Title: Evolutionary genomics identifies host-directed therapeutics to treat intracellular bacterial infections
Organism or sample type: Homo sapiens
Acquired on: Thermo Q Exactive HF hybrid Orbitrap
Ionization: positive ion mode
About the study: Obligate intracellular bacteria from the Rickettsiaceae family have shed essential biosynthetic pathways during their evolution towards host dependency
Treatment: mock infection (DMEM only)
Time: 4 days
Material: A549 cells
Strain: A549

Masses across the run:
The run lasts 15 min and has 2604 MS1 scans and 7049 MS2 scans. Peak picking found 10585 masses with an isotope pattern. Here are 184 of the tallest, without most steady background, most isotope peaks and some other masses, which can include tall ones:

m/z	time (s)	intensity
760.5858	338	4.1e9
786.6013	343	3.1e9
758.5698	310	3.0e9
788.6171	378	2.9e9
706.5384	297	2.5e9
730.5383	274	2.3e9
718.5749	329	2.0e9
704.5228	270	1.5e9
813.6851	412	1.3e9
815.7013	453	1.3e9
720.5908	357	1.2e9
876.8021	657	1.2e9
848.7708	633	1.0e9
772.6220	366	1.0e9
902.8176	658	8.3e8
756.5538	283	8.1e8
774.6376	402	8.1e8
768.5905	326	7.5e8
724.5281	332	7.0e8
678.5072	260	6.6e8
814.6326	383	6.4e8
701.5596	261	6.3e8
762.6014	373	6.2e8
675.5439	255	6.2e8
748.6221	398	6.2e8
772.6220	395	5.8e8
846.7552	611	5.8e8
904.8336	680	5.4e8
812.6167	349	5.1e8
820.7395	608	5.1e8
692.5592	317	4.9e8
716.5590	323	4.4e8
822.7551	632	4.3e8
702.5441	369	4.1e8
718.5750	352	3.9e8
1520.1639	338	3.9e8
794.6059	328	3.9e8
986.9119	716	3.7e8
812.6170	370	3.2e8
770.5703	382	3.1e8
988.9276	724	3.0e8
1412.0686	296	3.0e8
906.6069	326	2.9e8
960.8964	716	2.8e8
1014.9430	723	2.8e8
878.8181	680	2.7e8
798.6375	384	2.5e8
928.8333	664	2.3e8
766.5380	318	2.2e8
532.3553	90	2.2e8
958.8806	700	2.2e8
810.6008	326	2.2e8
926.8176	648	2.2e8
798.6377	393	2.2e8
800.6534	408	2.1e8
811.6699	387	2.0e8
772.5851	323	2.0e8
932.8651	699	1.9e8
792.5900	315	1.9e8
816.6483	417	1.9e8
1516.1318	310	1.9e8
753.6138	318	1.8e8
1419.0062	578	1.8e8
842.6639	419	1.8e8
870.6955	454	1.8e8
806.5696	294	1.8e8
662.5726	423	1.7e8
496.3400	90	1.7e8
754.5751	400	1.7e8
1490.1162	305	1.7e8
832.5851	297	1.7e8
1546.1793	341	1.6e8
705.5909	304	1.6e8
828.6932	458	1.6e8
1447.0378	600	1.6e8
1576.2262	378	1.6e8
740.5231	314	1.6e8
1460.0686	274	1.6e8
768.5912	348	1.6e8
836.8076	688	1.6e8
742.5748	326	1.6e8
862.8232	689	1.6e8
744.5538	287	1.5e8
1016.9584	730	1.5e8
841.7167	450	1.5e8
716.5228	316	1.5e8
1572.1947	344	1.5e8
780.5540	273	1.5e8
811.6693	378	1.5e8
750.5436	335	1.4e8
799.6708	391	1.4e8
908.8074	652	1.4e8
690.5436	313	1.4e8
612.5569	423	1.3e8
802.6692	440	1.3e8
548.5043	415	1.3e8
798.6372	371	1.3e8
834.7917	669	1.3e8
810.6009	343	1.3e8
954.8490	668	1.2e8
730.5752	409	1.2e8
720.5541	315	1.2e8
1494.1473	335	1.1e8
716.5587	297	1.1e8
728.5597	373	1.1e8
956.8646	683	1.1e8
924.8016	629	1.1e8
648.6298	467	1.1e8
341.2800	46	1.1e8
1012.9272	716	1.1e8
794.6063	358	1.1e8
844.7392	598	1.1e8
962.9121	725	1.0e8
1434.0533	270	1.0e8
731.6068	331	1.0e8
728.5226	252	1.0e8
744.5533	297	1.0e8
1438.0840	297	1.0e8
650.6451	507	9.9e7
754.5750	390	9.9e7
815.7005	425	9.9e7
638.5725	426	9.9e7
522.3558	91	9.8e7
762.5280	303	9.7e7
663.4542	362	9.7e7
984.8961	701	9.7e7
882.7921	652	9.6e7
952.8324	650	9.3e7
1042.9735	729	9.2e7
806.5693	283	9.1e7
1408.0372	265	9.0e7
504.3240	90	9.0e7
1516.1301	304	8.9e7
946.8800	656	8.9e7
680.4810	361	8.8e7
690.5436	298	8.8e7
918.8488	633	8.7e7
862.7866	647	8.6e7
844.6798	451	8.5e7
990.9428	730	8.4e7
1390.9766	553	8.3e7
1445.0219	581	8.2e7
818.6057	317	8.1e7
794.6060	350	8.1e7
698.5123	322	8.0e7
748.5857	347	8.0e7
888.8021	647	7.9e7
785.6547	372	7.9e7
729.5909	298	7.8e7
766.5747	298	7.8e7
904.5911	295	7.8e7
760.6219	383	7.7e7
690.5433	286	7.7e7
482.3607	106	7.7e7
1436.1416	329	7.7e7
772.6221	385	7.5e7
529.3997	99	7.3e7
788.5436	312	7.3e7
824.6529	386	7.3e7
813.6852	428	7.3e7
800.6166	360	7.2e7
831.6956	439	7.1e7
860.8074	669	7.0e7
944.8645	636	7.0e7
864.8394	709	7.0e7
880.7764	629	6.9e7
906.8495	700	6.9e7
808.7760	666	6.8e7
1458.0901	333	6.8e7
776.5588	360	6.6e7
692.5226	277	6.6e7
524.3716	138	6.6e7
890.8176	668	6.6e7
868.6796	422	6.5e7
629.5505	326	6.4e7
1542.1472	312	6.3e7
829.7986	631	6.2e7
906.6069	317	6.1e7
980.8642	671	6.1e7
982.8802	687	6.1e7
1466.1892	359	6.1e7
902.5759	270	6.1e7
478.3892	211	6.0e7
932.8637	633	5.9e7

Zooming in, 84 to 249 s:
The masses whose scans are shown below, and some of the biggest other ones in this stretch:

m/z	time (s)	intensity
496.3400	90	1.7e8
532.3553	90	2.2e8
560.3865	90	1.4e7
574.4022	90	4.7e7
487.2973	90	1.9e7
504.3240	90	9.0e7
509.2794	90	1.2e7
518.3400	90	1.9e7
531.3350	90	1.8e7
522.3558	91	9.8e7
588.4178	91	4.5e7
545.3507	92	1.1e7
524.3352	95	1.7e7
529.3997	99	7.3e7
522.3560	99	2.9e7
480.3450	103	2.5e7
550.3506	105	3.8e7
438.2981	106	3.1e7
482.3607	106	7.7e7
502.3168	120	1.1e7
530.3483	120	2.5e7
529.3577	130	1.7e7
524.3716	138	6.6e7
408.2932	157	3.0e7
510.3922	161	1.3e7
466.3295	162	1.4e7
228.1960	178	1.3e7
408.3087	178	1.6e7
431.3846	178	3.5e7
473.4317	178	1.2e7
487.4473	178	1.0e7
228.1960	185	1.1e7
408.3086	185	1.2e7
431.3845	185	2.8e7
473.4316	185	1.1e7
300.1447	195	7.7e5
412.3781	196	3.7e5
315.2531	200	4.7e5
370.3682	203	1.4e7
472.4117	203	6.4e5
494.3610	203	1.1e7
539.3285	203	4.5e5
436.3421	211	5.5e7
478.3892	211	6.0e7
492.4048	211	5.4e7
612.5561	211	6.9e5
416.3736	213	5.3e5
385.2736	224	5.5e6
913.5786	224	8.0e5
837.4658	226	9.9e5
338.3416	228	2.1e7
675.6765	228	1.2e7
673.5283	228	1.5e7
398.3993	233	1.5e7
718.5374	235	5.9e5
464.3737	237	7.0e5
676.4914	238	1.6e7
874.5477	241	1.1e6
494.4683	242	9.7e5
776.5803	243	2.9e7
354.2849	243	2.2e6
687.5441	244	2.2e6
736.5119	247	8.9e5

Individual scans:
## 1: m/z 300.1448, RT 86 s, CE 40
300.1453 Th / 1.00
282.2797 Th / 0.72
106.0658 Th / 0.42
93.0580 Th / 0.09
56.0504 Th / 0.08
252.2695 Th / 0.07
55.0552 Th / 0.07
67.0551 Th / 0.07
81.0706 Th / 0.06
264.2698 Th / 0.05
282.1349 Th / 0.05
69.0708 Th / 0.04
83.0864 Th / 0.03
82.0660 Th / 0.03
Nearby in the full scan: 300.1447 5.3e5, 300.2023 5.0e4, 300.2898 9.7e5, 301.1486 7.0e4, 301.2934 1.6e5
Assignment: By mass alone: 106.0658 C7H8N+, 81.0706 C6H9+, 69.0708 C5H9+, 67.0551 C5H7+. The spectrum may be mixed.

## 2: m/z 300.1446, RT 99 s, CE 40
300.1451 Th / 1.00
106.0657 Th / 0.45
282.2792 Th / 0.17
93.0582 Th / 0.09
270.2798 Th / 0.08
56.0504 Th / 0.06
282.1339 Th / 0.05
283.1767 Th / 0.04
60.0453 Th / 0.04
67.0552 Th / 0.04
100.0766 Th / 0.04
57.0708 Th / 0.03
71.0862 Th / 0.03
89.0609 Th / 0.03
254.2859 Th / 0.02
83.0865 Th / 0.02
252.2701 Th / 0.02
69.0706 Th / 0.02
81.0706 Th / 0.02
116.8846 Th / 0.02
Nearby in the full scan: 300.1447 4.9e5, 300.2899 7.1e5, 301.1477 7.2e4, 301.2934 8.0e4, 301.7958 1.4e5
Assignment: C14H22NO6+; most likely C14H21NO6 as [M+H]+. No structure assigned. The call may need more than this one scan. The spectrum may be mixed.
Annotated peaks:
56.0504 = C3H6N+
57.0708 = C4H9+
60.0453 = C2H6NO+
67.0552 = C5H7+
69.0706 = C5H9+
71.0862 = C5H11+
81.0706 = C6H9+
83.0865 = C6H11+
89.0609 = C4H9O2+
93.0582 = C6H7N+•
100.0766 = C5H10NO+
106.0657 = C7H8N+ (loss of C7H14O6)
300.1451 = C14H22NO6+ precursor

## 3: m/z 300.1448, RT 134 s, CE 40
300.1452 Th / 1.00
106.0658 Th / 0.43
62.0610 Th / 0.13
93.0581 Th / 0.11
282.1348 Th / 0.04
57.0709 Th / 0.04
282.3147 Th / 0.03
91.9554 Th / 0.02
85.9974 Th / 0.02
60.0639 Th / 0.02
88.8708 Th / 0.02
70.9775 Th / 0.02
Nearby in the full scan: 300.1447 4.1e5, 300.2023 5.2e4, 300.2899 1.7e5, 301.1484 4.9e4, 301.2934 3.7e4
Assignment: Ranked ion formulas (unconfirmed): C14H22NO6+, score 0.90. Top candidate: [M+H]+ of C14H21NO6. Under C14H22NO6+: fragment formulas: 282.1348 C14H20NO5+, 106.0658 C7H8N+, 62.0610 C2H8NO+, 57.0709 C4H9+.

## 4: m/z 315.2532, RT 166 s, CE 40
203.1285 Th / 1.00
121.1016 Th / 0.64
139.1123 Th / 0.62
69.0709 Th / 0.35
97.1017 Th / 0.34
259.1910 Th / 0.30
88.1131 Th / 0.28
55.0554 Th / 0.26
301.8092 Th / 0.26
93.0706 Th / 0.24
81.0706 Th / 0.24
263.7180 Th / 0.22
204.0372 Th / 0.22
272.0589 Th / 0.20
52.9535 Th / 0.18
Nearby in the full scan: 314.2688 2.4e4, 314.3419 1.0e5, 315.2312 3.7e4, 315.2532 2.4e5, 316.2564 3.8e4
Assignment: [M+H]+ of C18H34O4, probably Dibutyl sebacate, CCCCOC(=O)CCCCCCCCC(=O)OCCCC. Likely class: Fatty Acyls.
Annotated peaks:
55.0554 = C4H7+
69.0709 = C5H9+
81.0706 = C6H9+
93.0706 = C7H9+
97.1017 = C7H13+
121.1016 = C9H13+
139.1123 = C9H15O+ (loss of C9H20O3)
203.1285 = C10H19O4+ (loss of C8H16)
Candidates for C18H34O4 [M+H]+, with the chance of each:
Dibutyl sebacate, CCCCOC(=O)CCCCCCCCC(=O)OCCCC 0.84
something else 0.16

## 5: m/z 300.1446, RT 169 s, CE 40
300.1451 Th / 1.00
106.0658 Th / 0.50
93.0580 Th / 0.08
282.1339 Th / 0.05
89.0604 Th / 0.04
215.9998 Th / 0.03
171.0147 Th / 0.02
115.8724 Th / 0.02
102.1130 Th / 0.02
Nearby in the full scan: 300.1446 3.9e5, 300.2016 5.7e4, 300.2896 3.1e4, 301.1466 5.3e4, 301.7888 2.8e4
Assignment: Ranked ion formulas (unconfirmed): C14H22NO6+, score 0.91. Top candidate: [M+H]+ of C14H21NO6. Under C14H22NO6+: assigned ions: 106.0658 C7H8N+, 89.0604 C4H9O2+.

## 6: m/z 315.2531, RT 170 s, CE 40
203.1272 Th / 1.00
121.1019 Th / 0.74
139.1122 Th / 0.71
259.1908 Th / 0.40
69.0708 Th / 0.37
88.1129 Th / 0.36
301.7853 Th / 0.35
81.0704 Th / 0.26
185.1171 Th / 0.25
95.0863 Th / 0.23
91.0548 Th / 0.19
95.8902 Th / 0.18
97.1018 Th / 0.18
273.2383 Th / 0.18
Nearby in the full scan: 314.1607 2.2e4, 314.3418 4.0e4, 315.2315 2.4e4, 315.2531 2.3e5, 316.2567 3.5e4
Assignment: Ion formula C18H35O4+; adduct and structure open. A better scan would help confirm this.

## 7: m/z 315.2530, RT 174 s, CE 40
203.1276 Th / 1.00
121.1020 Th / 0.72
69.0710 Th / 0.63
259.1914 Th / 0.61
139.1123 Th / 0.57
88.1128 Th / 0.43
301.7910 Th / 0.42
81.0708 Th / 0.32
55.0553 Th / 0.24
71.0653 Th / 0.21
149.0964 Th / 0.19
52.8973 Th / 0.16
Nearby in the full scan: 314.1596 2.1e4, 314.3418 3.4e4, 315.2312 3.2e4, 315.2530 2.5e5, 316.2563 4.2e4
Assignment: [M+H]+ of C18H34O4, probably Dibutyl sebacate, CCCCOC(=O)CCCCCCCCC(=O)OCCCC. Likely class: Fatty Acyls.
Annotated peaks:
55.0553 = C4H7+
69.0710 = C5H9+
81.0708 = C6H9+
121.1020 = C9H13+
139.1123 = C9H15O+ (loss of C9H20O3)
149.0964 = C10H13O+
259.1914 = C14H27O4+ (loss of C4H8)
Candidates for C18H34O4 [M+H]+, with the chance of each:
Dibutyl sebacate, CCCCOC(=O)CCCCCCCCC(=O)OCCCC 0.83
something else 0.17

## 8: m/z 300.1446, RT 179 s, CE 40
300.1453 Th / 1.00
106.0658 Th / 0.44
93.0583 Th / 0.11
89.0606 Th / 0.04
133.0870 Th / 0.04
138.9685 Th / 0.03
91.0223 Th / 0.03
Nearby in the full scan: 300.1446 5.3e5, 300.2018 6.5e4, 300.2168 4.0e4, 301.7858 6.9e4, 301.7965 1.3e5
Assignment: Ranked ion formulas (unconfirmed): C14H22NO6+, score 0.71. Under C14H22NO6+: assigned product ions: 133.0870 C6H13O3+, 106.0658 C7H8N+, 89.0606 C4H9O2+.

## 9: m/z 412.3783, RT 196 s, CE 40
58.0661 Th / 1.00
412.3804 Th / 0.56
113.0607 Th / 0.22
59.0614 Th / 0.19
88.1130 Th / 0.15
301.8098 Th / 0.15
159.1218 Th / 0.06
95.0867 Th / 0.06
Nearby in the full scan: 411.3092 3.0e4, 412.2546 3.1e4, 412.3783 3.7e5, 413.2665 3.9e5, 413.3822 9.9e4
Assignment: Ranked ion formulas (unconfirmed): C25H50NO3+, score 0.83. Top candidate: [M+H]+ of C25H49NO3. Under C25H50NO3+: peaks explained: 113.0607 C6H9O2+, 95.0867 C7H11+, 88.1130 C5H14N+, 58.0661 C3H8N+.

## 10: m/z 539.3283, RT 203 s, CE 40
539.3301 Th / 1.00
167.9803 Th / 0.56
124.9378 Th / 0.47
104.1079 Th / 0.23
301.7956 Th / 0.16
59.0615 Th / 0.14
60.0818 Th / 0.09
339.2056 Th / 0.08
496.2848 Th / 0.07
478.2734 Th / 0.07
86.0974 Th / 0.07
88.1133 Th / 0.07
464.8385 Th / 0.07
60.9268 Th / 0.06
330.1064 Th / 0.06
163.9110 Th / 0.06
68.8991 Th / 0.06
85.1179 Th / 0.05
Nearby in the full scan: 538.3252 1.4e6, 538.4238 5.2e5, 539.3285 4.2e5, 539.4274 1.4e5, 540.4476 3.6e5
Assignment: By mass alone: 104.1079 C5H14NO+, 86.0974 C5H12N+.

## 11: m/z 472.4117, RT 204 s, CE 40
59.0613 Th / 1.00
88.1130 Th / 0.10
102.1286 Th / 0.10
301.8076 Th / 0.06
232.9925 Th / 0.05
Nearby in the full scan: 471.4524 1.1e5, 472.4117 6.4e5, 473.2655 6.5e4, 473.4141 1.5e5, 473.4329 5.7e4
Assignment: By mass alone: 102.1286 C6H16N+, 88.1130 C5H14N+, 59.0613 C2H7N2+.

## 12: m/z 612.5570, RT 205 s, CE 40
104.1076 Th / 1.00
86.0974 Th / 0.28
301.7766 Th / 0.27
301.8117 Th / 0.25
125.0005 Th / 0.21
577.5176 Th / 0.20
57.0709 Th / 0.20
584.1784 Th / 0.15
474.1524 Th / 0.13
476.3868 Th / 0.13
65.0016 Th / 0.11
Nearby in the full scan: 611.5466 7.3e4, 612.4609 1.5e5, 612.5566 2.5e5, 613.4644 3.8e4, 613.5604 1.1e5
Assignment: Ion formula probably C37H74NO5+.
Annotated peaks:
57.0709 = C4H9+
65.0016 = C4HO+

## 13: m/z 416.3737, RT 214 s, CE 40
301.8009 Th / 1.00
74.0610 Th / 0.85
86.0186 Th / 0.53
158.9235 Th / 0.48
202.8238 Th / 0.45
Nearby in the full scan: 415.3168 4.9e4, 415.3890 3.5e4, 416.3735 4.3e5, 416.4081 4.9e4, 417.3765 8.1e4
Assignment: Ion formula probably C24H50NO4+. Much of the strong signal is not assigned to this ion.

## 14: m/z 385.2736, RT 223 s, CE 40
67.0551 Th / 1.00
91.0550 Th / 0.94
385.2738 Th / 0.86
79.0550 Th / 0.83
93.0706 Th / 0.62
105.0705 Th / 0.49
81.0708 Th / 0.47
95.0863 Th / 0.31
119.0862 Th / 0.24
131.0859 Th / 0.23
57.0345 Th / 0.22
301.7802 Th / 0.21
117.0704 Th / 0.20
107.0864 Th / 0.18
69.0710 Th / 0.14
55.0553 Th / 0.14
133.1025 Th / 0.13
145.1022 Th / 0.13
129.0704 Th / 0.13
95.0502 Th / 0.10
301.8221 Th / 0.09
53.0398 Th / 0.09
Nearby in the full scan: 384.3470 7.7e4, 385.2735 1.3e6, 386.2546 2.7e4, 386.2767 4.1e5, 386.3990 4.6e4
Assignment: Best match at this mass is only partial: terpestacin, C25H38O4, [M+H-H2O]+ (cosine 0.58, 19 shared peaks). Ranked ion formulas (unconfirmed): C25H37O3+, score 0.90. Under C25H37O3+: assigned ions: 145.1022 C11H13+, 133.1025 C10H13+, 131.0859 C10H11+, 129.0704 C10H9+, 119.0862 C9H11+, 117.0704 C9H9+, 107.0864 C8H11+, 105.0705 C8H9+, 95.0863 C7H11+, 95.0502 C6H7O+, 93.0706 C7H9+, 91.0550 C7H7+, 81.0708 C6H9+, 79.0550 C6H7+, 69.0710 C5H9+, 67.0551 C5H7+, 57.0345 C3H5O+, 55.0553 C4H7+, 53.0398 C4H5+.

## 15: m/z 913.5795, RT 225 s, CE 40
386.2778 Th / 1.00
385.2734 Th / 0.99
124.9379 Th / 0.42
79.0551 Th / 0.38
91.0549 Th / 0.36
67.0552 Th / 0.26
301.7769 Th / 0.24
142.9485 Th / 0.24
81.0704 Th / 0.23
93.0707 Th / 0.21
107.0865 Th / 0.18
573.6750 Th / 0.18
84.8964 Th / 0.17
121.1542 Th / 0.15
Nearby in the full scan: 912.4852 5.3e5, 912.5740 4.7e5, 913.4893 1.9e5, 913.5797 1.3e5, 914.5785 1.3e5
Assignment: By mass alone: 107.0865 C8H11+, 93.0707 C7H9+, 91.0549 C7H7+, 81.0704 C6H9+, 79.0551 C6H7+, 67.0552 C5H7+. The spectrum may be mixed.

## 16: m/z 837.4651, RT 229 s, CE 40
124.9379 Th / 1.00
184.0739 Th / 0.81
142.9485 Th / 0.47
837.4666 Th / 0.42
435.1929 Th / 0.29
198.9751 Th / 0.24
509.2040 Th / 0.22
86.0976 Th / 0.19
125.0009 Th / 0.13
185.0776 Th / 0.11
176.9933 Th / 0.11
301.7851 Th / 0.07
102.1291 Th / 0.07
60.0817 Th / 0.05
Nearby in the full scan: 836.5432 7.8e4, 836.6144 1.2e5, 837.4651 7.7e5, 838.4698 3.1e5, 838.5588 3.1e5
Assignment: By mass alone: 86.0976 C5H12N+, 60.0817 C3H10N+.

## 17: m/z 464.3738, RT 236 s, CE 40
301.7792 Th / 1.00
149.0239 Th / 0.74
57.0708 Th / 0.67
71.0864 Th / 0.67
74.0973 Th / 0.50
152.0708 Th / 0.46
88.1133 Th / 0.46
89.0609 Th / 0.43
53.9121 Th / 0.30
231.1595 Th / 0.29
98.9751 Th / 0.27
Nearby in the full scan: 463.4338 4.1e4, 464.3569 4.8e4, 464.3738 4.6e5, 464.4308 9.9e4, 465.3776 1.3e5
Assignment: Ion formula probably C28H50NO4+. Likely class: Benzene and substituted derivatives.
Annotated peaks:
57.0708 = C4H9+
71.0864 = C5H11+
149.0239 = C8H5O3+
152.0708 = C8H10NO2+

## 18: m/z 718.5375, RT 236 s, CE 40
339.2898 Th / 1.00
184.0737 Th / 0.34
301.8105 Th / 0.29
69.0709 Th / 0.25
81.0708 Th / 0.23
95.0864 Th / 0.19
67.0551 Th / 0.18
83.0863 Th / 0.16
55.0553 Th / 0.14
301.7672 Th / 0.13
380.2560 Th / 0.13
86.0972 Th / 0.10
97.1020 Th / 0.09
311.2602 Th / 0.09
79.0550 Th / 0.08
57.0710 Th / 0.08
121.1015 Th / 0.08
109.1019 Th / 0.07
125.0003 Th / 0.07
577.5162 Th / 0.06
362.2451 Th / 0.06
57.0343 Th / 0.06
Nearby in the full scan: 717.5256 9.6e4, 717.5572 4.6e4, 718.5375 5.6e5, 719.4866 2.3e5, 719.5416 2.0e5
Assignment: Ion formula C39H77NO8P+; adduct and structure open.

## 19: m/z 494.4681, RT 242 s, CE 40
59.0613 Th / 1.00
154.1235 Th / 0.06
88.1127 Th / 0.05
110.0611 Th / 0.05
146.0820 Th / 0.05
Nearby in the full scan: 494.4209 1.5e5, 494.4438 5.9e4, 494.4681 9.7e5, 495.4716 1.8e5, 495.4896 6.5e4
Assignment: Ranked ion formulas (unconfirmed): C30H60N3O2+, score 0.34. By mass alone: 154.1235 C9H16NO+, 88.1127 C5H14N+, 59.0613 C2H7N2+.

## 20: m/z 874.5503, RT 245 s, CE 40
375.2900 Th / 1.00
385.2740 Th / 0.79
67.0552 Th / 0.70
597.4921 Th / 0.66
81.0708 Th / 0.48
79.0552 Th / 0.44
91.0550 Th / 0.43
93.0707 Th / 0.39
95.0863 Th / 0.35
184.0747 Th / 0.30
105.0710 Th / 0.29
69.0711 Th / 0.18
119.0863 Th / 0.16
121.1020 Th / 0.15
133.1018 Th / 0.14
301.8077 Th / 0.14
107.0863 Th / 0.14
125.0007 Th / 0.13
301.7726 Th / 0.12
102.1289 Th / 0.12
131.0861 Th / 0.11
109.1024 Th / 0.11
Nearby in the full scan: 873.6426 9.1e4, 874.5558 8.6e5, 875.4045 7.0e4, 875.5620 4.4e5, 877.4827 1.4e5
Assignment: By mass alone: 133.1018 C10H13+, 131.0861 C10H11+, 121.1020 C9H13+, 119.0863 C9H11+, 109.1024 C8H13+, 107.0863 C8H11+, 105.0710 C8H9+, 102.1289 C6H16N+, 95.0863 C7H11+, 93.0707 C7H9+, 91.0550 C7H7+, 81.0708 C6H9+, 79.0552 C6H7+, 67.0552 C5H7+.

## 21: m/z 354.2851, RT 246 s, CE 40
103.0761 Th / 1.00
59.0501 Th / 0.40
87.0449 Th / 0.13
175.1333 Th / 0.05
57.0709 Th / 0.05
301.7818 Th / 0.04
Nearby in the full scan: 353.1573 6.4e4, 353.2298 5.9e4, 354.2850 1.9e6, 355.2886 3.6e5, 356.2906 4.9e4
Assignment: C17H40NO6+; most likely C17H36O6 as [M+NH4]+. No structure assigned. Likely class: Organooxygen compounds.
Annotated peaks:
57.0709 = C4H9+
59.0501 = C3H7O+
87.0449 = C4H7O2+
103.0761 = C5H11O2+
175.1333 = C9H19O3+
Candidates for C17H36O6 [M+NH4]+, with the chance of each:
CCCCOCCOCCOCOCCOCCOCCCC 0.38
something else 0.62

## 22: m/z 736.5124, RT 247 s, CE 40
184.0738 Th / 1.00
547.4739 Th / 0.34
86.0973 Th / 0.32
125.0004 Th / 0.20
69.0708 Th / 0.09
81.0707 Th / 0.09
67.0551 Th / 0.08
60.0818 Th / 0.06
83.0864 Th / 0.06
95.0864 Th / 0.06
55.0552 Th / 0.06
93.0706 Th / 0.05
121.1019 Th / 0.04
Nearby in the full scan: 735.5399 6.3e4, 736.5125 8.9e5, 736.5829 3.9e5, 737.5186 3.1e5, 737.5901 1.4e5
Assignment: Level 4: C38H75NO10P+.
Annotated peaks:
55.0552 = C4H7+
60.0818 = C3H10N+
67.0551 = C5H7+
69.0708 = C5H9+
81.0707 = C6H9+
83.0864 = C6H11+
86.0973 = C5H12N+
93.0706 = C7H9+
95.0864 = C7H11+
121.1019 = C9H13+
125.0004 = C2H6O4P+
184.0738 = C5H15NO4P+
547.4739 = C35H63O4+

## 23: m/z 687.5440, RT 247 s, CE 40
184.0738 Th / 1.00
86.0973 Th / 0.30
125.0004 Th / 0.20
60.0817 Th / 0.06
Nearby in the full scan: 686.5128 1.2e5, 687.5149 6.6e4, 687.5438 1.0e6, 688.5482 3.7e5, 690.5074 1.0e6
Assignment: Fragments are those of a sphingomyelin. Mass fits SM 33:2;O2, C38H75N2O6P, as [M+H]+.
Annotated peaks:
60.0817 = C3H10N+
86.0973 = C5H12N+
125.0004 = C2H6O4P+
184.0738 = C5H15NO4P+

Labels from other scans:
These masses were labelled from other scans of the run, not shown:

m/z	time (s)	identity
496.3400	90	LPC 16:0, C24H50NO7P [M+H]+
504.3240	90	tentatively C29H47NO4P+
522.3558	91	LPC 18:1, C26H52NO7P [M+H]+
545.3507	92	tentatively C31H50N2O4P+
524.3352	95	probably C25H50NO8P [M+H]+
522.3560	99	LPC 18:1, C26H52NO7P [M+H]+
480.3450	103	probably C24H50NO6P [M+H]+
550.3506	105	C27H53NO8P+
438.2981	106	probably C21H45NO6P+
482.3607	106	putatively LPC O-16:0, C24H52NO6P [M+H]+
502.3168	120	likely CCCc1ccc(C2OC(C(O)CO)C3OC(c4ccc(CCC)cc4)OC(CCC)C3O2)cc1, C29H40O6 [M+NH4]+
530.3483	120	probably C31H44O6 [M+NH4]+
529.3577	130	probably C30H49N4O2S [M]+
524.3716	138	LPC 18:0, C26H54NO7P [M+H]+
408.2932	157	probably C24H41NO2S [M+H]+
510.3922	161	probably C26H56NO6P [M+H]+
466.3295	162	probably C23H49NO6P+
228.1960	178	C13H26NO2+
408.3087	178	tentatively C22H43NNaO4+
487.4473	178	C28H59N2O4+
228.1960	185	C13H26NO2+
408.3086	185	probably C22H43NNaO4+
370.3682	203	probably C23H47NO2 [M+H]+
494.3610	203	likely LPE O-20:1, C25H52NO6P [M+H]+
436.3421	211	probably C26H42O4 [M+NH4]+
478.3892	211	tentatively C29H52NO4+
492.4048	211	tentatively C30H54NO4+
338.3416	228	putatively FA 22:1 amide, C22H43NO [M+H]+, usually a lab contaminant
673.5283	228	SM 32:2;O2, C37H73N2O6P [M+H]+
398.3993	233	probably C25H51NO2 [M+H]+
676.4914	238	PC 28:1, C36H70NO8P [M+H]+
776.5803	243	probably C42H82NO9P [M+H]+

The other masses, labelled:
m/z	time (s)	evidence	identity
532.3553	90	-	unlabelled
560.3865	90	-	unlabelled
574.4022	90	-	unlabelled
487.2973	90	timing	probably [M+H]+ of the molecule that gives 504.3240 (tentatively C29H43O4P)
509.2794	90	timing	probably [M+Na]+ of the molecule that gives 504.3240 (tentatively C29H43O4P)
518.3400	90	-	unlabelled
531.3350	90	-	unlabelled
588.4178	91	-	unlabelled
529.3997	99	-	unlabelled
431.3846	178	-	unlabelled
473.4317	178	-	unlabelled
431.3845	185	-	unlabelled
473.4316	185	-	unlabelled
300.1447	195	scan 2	probably C14H21NO6 [M+H]+ (the spectrum may be mixed)
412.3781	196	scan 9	unlabelled
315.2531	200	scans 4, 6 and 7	likely Dibutyl sebacate, C18H34O4 [M+H]+, usually a lab contaminant
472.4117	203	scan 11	unlabelled
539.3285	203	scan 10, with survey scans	probably an isotope peak of 538.3251
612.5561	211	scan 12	tentatively C37H74NO5+
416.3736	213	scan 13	tentatively C24H50NO4+ (the spectrum may be mixed)
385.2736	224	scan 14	unlabelled
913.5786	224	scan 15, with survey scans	probably an isotope peak of 912.5746
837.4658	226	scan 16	unlabelled
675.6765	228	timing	probably [2M+H]+ of the molecule that gives 338.3416 (putatively FA 22:1 amide), usually a lab contaminant
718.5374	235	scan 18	probably C39H77NO8P+
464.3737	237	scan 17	tentatively C28H50NO4+
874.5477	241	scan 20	unlabelled
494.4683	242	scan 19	unlabelled
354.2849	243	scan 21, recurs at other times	probably C17H36O6 [M+NH4]+ (perhaps background, or a peak's tail)
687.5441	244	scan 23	SM 33:2;O2, C38H75N2O6P [M+H]+
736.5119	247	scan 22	C38H75NO10P+

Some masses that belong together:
- At 90 s, 3 masses probably come from one molecule, C29H43O4P: 504.3240 [M+NH4]+, 487.2973 [M+H]+ and 509.2794 [M+Na]+.
- At 228 s, 2 masses probably come from one molecule, putatively FA 22:1 amide (C22H43NO), usually a lab contaminant: 338.3416 [M+H]+ and 675.6765 [2M+H]+.